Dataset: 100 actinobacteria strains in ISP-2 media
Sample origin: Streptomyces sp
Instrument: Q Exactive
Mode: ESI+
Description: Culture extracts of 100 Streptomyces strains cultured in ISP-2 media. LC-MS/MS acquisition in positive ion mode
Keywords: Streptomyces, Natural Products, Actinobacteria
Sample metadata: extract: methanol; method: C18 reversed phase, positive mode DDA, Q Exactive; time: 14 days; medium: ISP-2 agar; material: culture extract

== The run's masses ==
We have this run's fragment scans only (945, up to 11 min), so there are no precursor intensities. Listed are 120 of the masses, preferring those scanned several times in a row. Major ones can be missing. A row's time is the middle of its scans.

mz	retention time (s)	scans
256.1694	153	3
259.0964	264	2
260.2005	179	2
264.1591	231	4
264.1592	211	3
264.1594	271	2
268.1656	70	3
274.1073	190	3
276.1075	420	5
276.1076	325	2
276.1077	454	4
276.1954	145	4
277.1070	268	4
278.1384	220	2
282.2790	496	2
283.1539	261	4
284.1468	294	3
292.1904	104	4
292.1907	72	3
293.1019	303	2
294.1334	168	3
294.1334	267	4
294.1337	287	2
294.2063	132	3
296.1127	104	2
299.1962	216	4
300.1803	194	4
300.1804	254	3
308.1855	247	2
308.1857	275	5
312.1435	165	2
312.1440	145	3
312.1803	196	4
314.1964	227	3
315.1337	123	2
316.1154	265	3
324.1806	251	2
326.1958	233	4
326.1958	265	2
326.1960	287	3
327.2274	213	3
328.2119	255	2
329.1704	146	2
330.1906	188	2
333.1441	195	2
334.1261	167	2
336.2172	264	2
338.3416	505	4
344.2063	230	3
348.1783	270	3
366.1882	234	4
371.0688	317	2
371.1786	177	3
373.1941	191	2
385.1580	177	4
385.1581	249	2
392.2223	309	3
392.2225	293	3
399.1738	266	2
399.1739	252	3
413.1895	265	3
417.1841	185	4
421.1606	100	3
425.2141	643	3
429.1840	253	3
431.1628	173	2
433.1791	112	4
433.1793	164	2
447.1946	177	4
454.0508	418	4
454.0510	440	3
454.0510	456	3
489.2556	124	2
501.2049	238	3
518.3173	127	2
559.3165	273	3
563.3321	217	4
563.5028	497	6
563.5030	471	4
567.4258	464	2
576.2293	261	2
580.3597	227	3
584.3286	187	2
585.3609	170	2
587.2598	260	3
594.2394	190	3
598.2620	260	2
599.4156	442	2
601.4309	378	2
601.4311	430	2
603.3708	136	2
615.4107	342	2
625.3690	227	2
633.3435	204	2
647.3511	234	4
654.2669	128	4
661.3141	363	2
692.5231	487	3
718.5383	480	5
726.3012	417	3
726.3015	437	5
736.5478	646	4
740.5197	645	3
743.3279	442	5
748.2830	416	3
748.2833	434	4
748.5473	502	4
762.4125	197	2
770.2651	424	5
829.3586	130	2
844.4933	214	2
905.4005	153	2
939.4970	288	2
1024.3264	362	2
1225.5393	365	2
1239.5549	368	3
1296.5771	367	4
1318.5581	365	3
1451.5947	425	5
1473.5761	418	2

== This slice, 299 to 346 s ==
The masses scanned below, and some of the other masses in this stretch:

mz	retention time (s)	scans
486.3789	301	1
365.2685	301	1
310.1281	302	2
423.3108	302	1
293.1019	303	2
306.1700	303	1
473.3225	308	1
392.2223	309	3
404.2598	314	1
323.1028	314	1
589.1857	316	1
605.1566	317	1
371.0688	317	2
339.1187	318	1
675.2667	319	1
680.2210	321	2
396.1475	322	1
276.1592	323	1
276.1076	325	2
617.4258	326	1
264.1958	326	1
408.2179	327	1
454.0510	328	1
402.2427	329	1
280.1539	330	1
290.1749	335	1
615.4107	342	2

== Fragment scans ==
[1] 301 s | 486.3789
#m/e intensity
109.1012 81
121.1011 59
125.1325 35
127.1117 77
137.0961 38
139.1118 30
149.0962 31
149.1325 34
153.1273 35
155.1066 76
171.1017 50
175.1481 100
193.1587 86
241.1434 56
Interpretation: Tentative composition C27H52NO6+.
Assigned peaks:
m/z 109.1012 C8H13+
m/z 121.1011 C9H13+
m/z 125.1325 C9H17+
m/z 127.1117 C8H15O+
m/z 137.0961 C9H13O+
m/z 139.1118 C9H15O+
m/z 149.0962 C10H13O+
m/z 149.1325 C11H17+
m/z 153.1273 C10H17O+
m/z 155.1066 C9H15O2+
m/z 171.1017 C9H15O3+
m/z 175.1481 C13H19+
m/z 193.1587 C13H21O+
m/z 241.1434 C13H21O4+

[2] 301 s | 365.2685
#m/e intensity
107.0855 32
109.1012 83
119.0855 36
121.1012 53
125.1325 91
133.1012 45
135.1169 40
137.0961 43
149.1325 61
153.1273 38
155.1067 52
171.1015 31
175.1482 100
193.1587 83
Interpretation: Composition C22H37O4+; not identified further.
Assigned peaks:
m/z 107.0855 C8H11+
m/z 109.1012 C8H13+
m/z 119.0855 C9H11+
m/z 121.1012 C9H13+
m/z 125.1325 C9H17+
m/z 133.1012 C10H13+
m/z 135.1169 C10H15+
m/z 137.0961 C9H13O+
m/z 149.1325 C11H17+
m/z 153.1273 C10H17O+
m/z 155.1067 C9H15O2+
m/z 171.1015 C9H15O3+
m/z 175.1482 C13H19+
m/z 193.1587 C13H21O+

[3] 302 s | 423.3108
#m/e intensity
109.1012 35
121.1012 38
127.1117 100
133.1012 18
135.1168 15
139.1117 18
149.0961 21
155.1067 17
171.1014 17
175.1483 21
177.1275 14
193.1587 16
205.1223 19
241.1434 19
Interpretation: Tentative composition C25H43O5+.
Chance of each structure for C25H42O5 [M+H]+:
8% Tasnemoxide C, C=C(CCCC1(C)CCC(C(C)C(=O)OC)OO1)CCC1(O)C(=C)CCCC1(C)C
7% muqubilin B, C=C1CCCC(C)(C)C1(O)CCC(C)=CCCC1(C)CCC(C(C)C(=O)OC)OO1
85% not listed
Assigned peaks:
m/z 109.1012 C8H13+
m/z 121.1012 C9H13+
m/z 127.1117 C8H15O+
m/z 133.1012 C10H13+
m/z 135.1168 C10H15+
m/z 139.1117 C9H15O+
m/z 149.0961 C10H13O+
m/z 155.1067 C9H15O2+
m/z 171.1014 C9H15O3+
m/z 175.1483 C13H19+
m/z 177.1275 C12H17O+
m/z 193.1587 C13H21O+
m/z 205.1223 C13H17O2+
m/z 241.1434 C13H21O4+

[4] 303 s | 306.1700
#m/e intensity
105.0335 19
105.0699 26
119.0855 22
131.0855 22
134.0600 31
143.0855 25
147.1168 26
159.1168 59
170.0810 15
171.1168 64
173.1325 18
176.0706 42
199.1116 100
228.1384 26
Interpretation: Ion C17H24NO4+, likely [M+H]+ of C17H23NO4; structure open.
Assigned peaks:
m/z 105.0335 C7H5O+
m/z 105.0699 C8H9+
m/z 119.0855 C9H11+
m/z 131.0855 C10H11+
m/z 134.0600 C8H8NO+
m/z 143.0855 C11H11+
m/z 147.1168 C11H15+
m/z 159.1168 C12H15+
m/z 170.0810 C8H12NO3+
m/z 171.1168 C13H15+
m/z 173.1325 C13H17+
m/z 176.0706 C10H10NO2+
m/z 199.1116 C14H15O+
m/z 228.1384 C15H18NO+

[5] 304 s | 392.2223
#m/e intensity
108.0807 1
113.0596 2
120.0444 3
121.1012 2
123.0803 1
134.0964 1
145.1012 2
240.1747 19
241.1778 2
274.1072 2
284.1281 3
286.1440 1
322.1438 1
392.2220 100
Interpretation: Tentative composition C25H30NO3+.
Assigned peaks:
m/z 108.0807 C7H10N+
m/z 113.0596 C6H9O2+
m/z 120.0444 C7H6NO+
m/z 121.1012 C9H13+
m/z 123.0803 C8H11O+
m/z 134.0964 C9H12N+
m/z 145.1012 C11H13+
m/z 240.1747 C17H22N+
m/z 284.1281 C17H18NO3+
m/z 286.1440 C17H20NO3+
m/z 322.1438 C20H20NO3+
m/z 392.2220 precursor

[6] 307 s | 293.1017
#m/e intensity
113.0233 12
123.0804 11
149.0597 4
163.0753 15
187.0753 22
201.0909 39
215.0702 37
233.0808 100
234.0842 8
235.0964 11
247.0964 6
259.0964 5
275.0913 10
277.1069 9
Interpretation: Ion C15H17O6+, likely [M+H]+ of C15H16O6; structure open.
Chance of each structure for C15H16O6 [M+H]+:
12% Phenatic acid B, Cc1cc(C)c(O)c(C(=O)C2OC(=O)CC2CC(=O)O)c1
88% not listed
Assigned peaks:
m/z 113.0233 C5H5O3+
m/z 123.0804 C8H11O+
m/z 149.0597 C9H9O2+
m/z 163.0753 C10H11O2+
m/z 187.0753 C12H11O2+
m/z 201.0909 C13H13O2+
m/z 215.0702 C13H11O3+
m/z 233.0808 C13H13O4+
m/z 235.0964 C13H15O4+
m/z 247.0964 C14H15O4+
m/z 275.0913 C15H15O5+

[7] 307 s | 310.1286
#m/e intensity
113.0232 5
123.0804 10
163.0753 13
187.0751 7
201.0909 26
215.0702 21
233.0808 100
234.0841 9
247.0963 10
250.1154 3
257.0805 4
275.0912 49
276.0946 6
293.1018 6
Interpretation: Ion C15H20NO6+, likely [M+NH4]+ of C15H16O6; structure open.
Assigned peaks:
m/z 113.0232 C5H5O3+
m/z 123.0804 C8H11O+
m/z 163.0753 C10H11O2+
m/z 187.0751 C12H11O2+
m/z 201.0909 C13H13O2+
m/z 215.0702 C13H11O3+
m/z 233.0808 C13H13O4+
m/z 247.0963 C14H15O4+
m/z 257.0805 C15H13O4+
m/z 275.0912 C15H15O5+
m/z 293.1018 C15H17O6+

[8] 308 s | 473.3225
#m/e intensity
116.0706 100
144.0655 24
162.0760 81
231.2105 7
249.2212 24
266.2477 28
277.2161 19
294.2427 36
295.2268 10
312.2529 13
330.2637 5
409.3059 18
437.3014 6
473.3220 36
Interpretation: Tentative composition C24H45N2O7+.
Assigned peaks:
m/z 116.0706 C5H10NO2+
m/z 144.0655 C6H10NO3+
m/z 162.0760 C6H12NO4+
m/z 231.2105 C17H27+
m/z 249.2212 C17H29O+
m/z 266.2477 C17H32NO+
m/z 277.2161 C18H29O2+
m/z 294.2427 C18H32NO2+
m/z 295.2268 C18H31O3+
m/z 312.2529 C18H34NO3+
m/z 330.2637 C18H36NO4+
m/z 409.3059 C23H41N2O4+
m/z 437.3014 C24H41N2O5+
m/z 473.3220 precursor

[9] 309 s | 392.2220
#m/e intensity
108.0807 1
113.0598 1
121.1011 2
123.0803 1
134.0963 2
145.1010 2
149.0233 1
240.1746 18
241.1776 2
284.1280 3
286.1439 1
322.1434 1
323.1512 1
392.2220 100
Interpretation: Tentative composition C25H30NO3+.
Assigned peaks:
m/z 108.0807 C7H10N+
m/z 113.0598 C6H9O2+
m/z 121.1011 C9H13+
m/z 123.0803 C8H11O+
m/z 134.0963 C9H12N+
m/z 145.1010 C11H13+
m/z 149.0233 C8H5O3+
m/z 240.1746 C17H22N+
m/z 284.1280 C17H18NO3+
m/z 286.1439 C17H20NO3+
m/z 322.1434 C20H20NO3+
m/z 392.2220 precursor

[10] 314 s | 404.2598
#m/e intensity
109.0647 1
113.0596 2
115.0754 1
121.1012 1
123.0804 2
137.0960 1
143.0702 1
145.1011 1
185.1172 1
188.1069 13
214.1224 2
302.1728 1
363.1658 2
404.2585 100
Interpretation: Low-mass fragments fit 145.1011 C11H13+, 123.0804 C8H11O+, 121.1012 C9H13+, 115.0754 C6H11O2+. No formula scored well. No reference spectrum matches.

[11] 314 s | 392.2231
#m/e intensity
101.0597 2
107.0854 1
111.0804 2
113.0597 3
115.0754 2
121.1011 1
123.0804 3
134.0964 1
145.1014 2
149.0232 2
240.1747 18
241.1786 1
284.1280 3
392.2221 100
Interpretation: Tentative composition C25H30NO3+.
Assigned peaks:
m/z 101.0597 C5H9O2+
m/z 107.0854 C8H11+
m/z 111.0804 C7H11O+
m/z 113.0597 C6H9O2+
m/z 115.0754 C6H11O2+
m/z 121.1011 C9H13+
m/z 123.0804 C8H11O+
m/z 134.0964 C9H12N+
m/z 145.1014 C11H13+
m/z 149.0232 C8H5O3+
m/z 240.1747 C17H22N+
m/z 284.1280 C17H18NO3+
m/z 392.2221 precursor

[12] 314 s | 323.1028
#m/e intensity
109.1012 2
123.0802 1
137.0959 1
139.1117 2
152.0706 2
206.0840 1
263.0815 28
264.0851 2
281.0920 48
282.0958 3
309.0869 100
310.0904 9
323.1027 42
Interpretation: [M+H]+ of C18H14N2O4; best candidate, uncertain: COC(=O)c1cc2c([nH]c3ccccc32)c(-c2ccc(CO)o2)n1.
Chance of each structure for C18H14N2O4 [M+H]+:
63% COC(=O)c1cc2c([nH]c3ccccc32)c(-c2ccc(CO)o2)n1
37% not listed
Assigned peaks:
m/z 263.0815 C16H11N2O2+
m/z 281.0920 C16H13N2O3+
m/z 309.0869 C17H13N2O4+
m/z 323.1027 precursor

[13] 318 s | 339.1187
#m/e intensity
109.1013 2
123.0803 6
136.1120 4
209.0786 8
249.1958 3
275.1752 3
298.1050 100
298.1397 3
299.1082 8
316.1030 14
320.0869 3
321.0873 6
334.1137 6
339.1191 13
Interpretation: Tentative formulas, best first: C15H19N2O7+ 0.14. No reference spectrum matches.

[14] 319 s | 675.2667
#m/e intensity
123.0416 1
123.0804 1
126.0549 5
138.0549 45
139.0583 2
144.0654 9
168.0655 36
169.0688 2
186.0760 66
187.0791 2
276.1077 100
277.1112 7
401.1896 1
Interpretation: Low-mass fragments fit 144.0654 C6H10NO3+. Tentative formulas, best first: C35H39N4O10+ 0.15. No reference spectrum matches.

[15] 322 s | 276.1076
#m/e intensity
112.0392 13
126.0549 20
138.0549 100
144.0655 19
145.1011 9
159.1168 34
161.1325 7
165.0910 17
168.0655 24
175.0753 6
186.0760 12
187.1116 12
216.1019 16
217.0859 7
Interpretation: Ion C11H18NO7+, likely [M+H]+ of C11H17NO7; structure open.
Chance of each structure:
14% N-Acetylmuramic Acid, CC(=O)NC1C(O)OC(CO)C(O)C1OC(C)C(=O)O as [M+H-H2O]+
12% CC(O)=NC1C2OCC(O2)C(O)C1OC(C)C(=O)O as [M+H]+
74% not listed
Assigned peaks:
m/z 112.0392 C5H6NO2+
m/z 126.0549 C6H8NO2+
m/z 138.0549 C7H8NO2+
m/z 144.0655 C6H10NO3+
m/z 165.0910 C10H13O2+
m/z 168.0655 C8H10NO3+
m/z 186.0760 C8H12NO4+

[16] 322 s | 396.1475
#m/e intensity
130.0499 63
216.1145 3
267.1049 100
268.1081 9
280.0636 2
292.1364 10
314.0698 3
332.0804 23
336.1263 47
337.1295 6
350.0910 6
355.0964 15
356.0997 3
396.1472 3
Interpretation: Precursor loses C2H4O2 to 336.1263, C5H7NO3 to 267.1049. Low-mass fragments fit 130.0499 C5H8NO3+. Tentative formulas, best first: C19H26NO6S+ 0.25. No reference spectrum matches.

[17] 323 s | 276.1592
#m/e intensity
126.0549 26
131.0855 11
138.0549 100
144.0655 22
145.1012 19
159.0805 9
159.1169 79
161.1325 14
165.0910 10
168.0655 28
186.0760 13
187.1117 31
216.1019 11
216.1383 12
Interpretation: Ion C16H22NO3+, likely [M+H]+ of C16H21NO3; structure open.
Assigned peaks:
m/z 126.0549 C6H8NO2+
m/z 131.0855 C10H11+
m/z 138.0549 C7H8NO2+
m/z 144.0655 C6H10NO3+
m/z 145.1012 C11H13+
m/z 159.0805 C11H11O+
m/z 159.1169 C12H15+
m/z 161.1325 C12H17+
m/z 165.0910 C10H13O2+
m/z 168.0655 C8H10NO3+
m/z 187.1117 C13H15O+
m/z 216.1019 C13H14NO2+
m/z 216.1383 C14H18NO+

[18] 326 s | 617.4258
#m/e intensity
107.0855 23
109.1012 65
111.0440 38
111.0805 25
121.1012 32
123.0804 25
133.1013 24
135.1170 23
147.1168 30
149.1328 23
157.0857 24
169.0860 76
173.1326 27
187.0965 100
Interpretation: Tentative formulas, best first: C33H61O10+ 0.76. Top candidate: [M+H]+ of C33H60O10. If C33H61O10+: assigned product ions: 187.0965 C9H15O4+, 173.1326 C13H17+, 169.0860 C9H13O3+, 157.0857 C8H13O3+, 149.1328 C11H17+, 147.1168 C11H15+, 135.1170 C10H15+, 133.1013 C10H13+, 123.0804 C8H11O+, 121.1012 C9H13+, 111.0805 C7H11O+, 111.0440 C6H7O2+, 109.1012 C8H13+, 107.0855 C8H11+. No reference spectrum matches.

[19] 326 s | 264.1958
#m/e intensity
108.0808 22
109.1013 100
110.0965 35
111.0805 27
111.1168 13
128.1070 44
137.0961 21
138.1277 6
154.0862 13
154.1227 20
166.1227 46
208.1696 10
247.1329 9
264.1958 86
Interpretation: Composition C16H26NO2+; not identified further.
Assigned peaks:
m/z 108.0808 C7H10N+
m/z 109.1013 C8H13+
m/z 110.0965 C7H12N+
m/z 111.0805 C7H11O+
m/z 111.1168 C8H15+
m/z 128.1070 C7H14NO+
m/z 137.0961 C9H13O+
m/z 138.1277 C9H16N+
m/z 154.0862 C8H12NO2+
m/z 154.1227 C9H16NO+
m/z 166.1227 C10H16NO+
m/z 208.1696 C13H22NO+
m/z 264.1958 precursor

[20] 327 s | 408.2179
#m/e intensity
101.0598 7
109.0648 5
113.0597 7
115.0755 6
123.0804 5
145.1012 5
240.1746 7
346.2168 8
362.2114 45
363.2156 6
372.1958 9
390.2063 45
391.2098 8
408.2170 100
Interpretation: Tentative composition C25H30NO4+.
Assigned peaks:
m/z 101.0598 C5H9O2+
m/z 109.0648 C7H9O+
m/z 113.0597 C6H9O2+
m/z 115.0755 C6H11O2+
m/z 123.0804 C8H11O+
m/z 145.1012 C11H13+
m/z 240.1746 C17H22N+
m/z 346.2168 C24H28NO+
m/z 362.2114 C24H28NO2+
m/z 372.1958 C25H26NO2+
m/z 390.2063 C25H28NO3+
m/z 408.2170 precursor

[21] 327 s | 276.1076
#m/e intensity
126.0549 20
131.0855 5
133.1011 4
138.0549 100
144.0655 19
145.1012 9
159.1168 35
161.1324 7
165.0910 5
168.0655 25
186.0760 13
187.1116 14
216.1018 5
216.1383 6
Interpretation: Ion C11H18NO7+, likely [M+H]+ of C11H17NO7; structure open.
Chance of each structure:
14% N-Acetylmuramic Acid, CC(=O)NC1C(O)OC(CO)C(O)C1OC(C)C(=O)O as [M+H-H2O]+
12% CC(O)=NC1C2OCC(O2)C(O)C1OC(C)C(=O)O as [M+H]+
74% not listed
Assigned peaks:
m/z 126.0549 C6H8NO2+
m/z 131.0855 C10H11+
m/z 133.1011 C10H13+
m/z 138.0549 C7H8NO2+
m/z 144.0655 C6H10NO3+
m/z 165.0910 C10H13O2+
m/z 168.0655 C8H10NO3+
m/z 186.0760 C8H12NO4+

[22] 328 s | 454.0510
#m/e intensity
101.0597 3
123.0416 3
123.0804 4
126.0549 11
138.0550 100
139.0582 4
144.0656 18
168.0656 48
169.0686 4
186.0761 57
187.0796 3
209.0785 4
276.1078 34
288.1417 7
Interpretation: Ion C11H22NO14P2+, likely [M+H]+ of C11H21NO14P2; structure open.
Chance of each structure for C11H21NO14P2 [M+H]+:
45% CC(=O)NC1C(OP(=O)(O)OP(=O)(O)O)OC(CO)C(O)C1OC(C)C(=O)O
55% not listed
Assigned peaks:
m/z 126.0549 C6H8NO2+
m/z 138.0550 C7H8NO2+
m/z 144.0656 C6H10NO3+
m/z 168.0656 C8H10NO3+
m/z 186.0761 C8H12NO4+

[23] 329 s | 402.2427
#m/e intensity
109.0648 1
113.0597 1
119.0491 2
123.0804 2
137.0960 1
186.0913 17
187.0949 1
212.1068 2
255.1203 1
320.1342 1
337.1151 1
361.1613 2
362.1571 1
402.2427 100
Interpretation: Tentative composition C27H32NO2+.
Assigned peaks:
m/z 109.0648 C7H9O+
m/z 113.0597 C6H9O2+
m/z 119.0491 C8H7O+
m/z 123.0804 C8H11O+
m/z 137.0960 C9H13O+
m/z 186.0913 C12H12NO+
m/z 212.1068 C14H14NO+
m/z 402.2427 precursor

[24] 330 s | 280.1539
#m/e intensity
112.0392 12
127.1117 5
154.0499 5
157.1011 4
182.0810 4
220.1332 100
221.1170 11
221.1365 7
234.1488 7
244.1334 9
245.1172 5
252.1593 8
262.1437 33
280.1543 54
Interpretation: Composition C15H22NO4+; not identified further.
Assigned peaks:
m/z 112.0392 C5H6NO2+
m/z 127.1117 C8H15O+
m/z 154.0499 C7H8NO3+
m/z 220.1332 C13H18NO2+
m/z 221.1170 C13H17O3+
m/z 234.1488 C14H20NO2+
m/z 244.1334 C15H18NO2+
m/z 245.1172 C15H17O3+
m/z 252.1593 C14H22NO3+
m/z 262.1437 C15H20NO3+
m/z 280.1543 precursor

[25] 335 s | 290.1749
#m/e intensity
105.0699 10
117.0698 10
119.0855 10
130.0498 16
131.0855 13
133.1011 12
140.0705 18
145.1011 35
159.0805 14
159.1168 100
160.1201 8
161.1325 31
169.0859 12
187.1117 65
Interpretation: Composition C17H24NO3+; not identified further.
Assigned peaks:
m/z 105.0699 C8H9+
m/z 117.0698 C9H9+
m/z 119.0855 C9H11+
m/z 130.0498 C5H8NO3+
m/z 131.0855 C10H11+
m/z 133.1011 C10H13+
m/z 140.0705 C7H10NO2+
m/z 145.1011 C11H13+
m/z 159.0805 C11H11O+
m/z 159.1168 C12H15+
m/z 161.1325 C12H17+
m/z 169.0859 C9H13O3+
m/z 187.1117 C13H15O+

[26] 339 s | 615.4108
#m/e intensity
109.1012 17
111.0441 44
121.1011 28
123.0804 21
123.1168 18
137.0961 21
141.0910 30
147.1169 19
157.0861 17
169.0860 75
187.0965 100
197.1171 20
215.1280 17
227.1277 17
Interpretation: Tentative formulas, best first: C33H59O10+ 0.75. Top candidate: [M+H]+ of C33H58O10. If C33H59O10+: assigned ions: 227.1277 C12H19O4+, 215.1280 C11H19O4+, 197.1171 C11H17O3+, 187.0965 C9H15O4+, 169.0860 C9H13O3+, 157.0861 C8H13O3+, 147.1169 C11H15+, 141.0910 C8H13O2+, 137.0961 C9H13O+, 123.1168 C9H15+, 123.0804 C8H11O+, 121.1011 C9H13+, 111.0441 C6H7O2+, 109.1012 C8H13+. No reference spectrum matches.

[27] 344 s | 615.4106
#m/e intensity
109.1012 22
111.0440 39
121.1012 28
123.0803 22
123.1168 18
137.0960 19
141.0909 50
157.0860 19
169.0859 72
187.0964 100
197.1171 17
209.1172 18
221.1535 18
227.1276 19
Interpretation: Tentative formulas, best first: C33H59O10+ 0.75. Top candidate: [M+H]+ of C33H58O10. If C33H59O10+: peaks explained: 227.1276 C12H19O4+, 221.1535 C14H21O2+, 209.1172 C12H17O3+, 197.1171 C11H17O3+, 187.0964 C9H15O4+, 169.0859 C9H13O3+, 157.0860 C8H13O3+, 141.0909 C8H13O2+, 137.0960 C9H13O+, 123.1168 C9H15+, 123.0803 C8H11O+, 121.1012 C9H13+, 111.0440 C6H7O2+, 109.1012 C8H13+. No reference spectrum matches.

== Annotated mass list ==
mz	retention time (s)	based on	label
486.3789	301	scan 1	tentatively C27H52NO6+
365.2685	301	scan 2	C22H37O4+
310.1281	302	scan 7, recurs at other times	probably C15H16O6 [M+NH4]+ (perhaps background, or a peak's tail)
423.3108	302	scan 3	tentatively C25H43O5+
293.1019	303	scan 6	probably C15H16O6 [M+H]+
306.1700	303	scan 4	probably C17H23NO4 [M+H]+
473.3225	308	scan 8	tentatively C24H45N2O7+
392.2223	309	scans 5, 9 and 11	tentatively C25H30NO3+
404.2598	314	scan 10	no label
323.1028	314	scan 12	tentatively COC(=O)c1cc2c([nH]c3ccccc32)c(-c2ccc(CO)o2)n1, C18H14N2O4 [M+H]+
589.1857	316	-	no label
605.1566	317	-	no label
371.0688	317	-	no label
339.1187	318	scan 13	no label
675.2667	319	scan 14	no label
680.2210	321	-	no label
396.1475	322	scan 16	no label
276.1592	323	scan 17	probably C16H21NO3 [M+H]+
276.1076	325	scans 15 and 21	probably C11H17NO7 [M+H]+
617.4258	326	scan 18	no label
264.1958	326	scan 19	C16H26NO2+
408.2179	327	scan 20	tentatively C25H30NO4+
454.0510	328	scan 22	probably C11H21NO14P2 [M+H]+
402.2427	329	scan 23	tentatively C27H32NO2+
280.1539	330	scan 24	C15H22NO4+
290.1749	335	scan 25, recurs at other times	C17H24NO3+ (perhaps background, or a peak's tail)
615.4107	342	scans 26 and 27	no label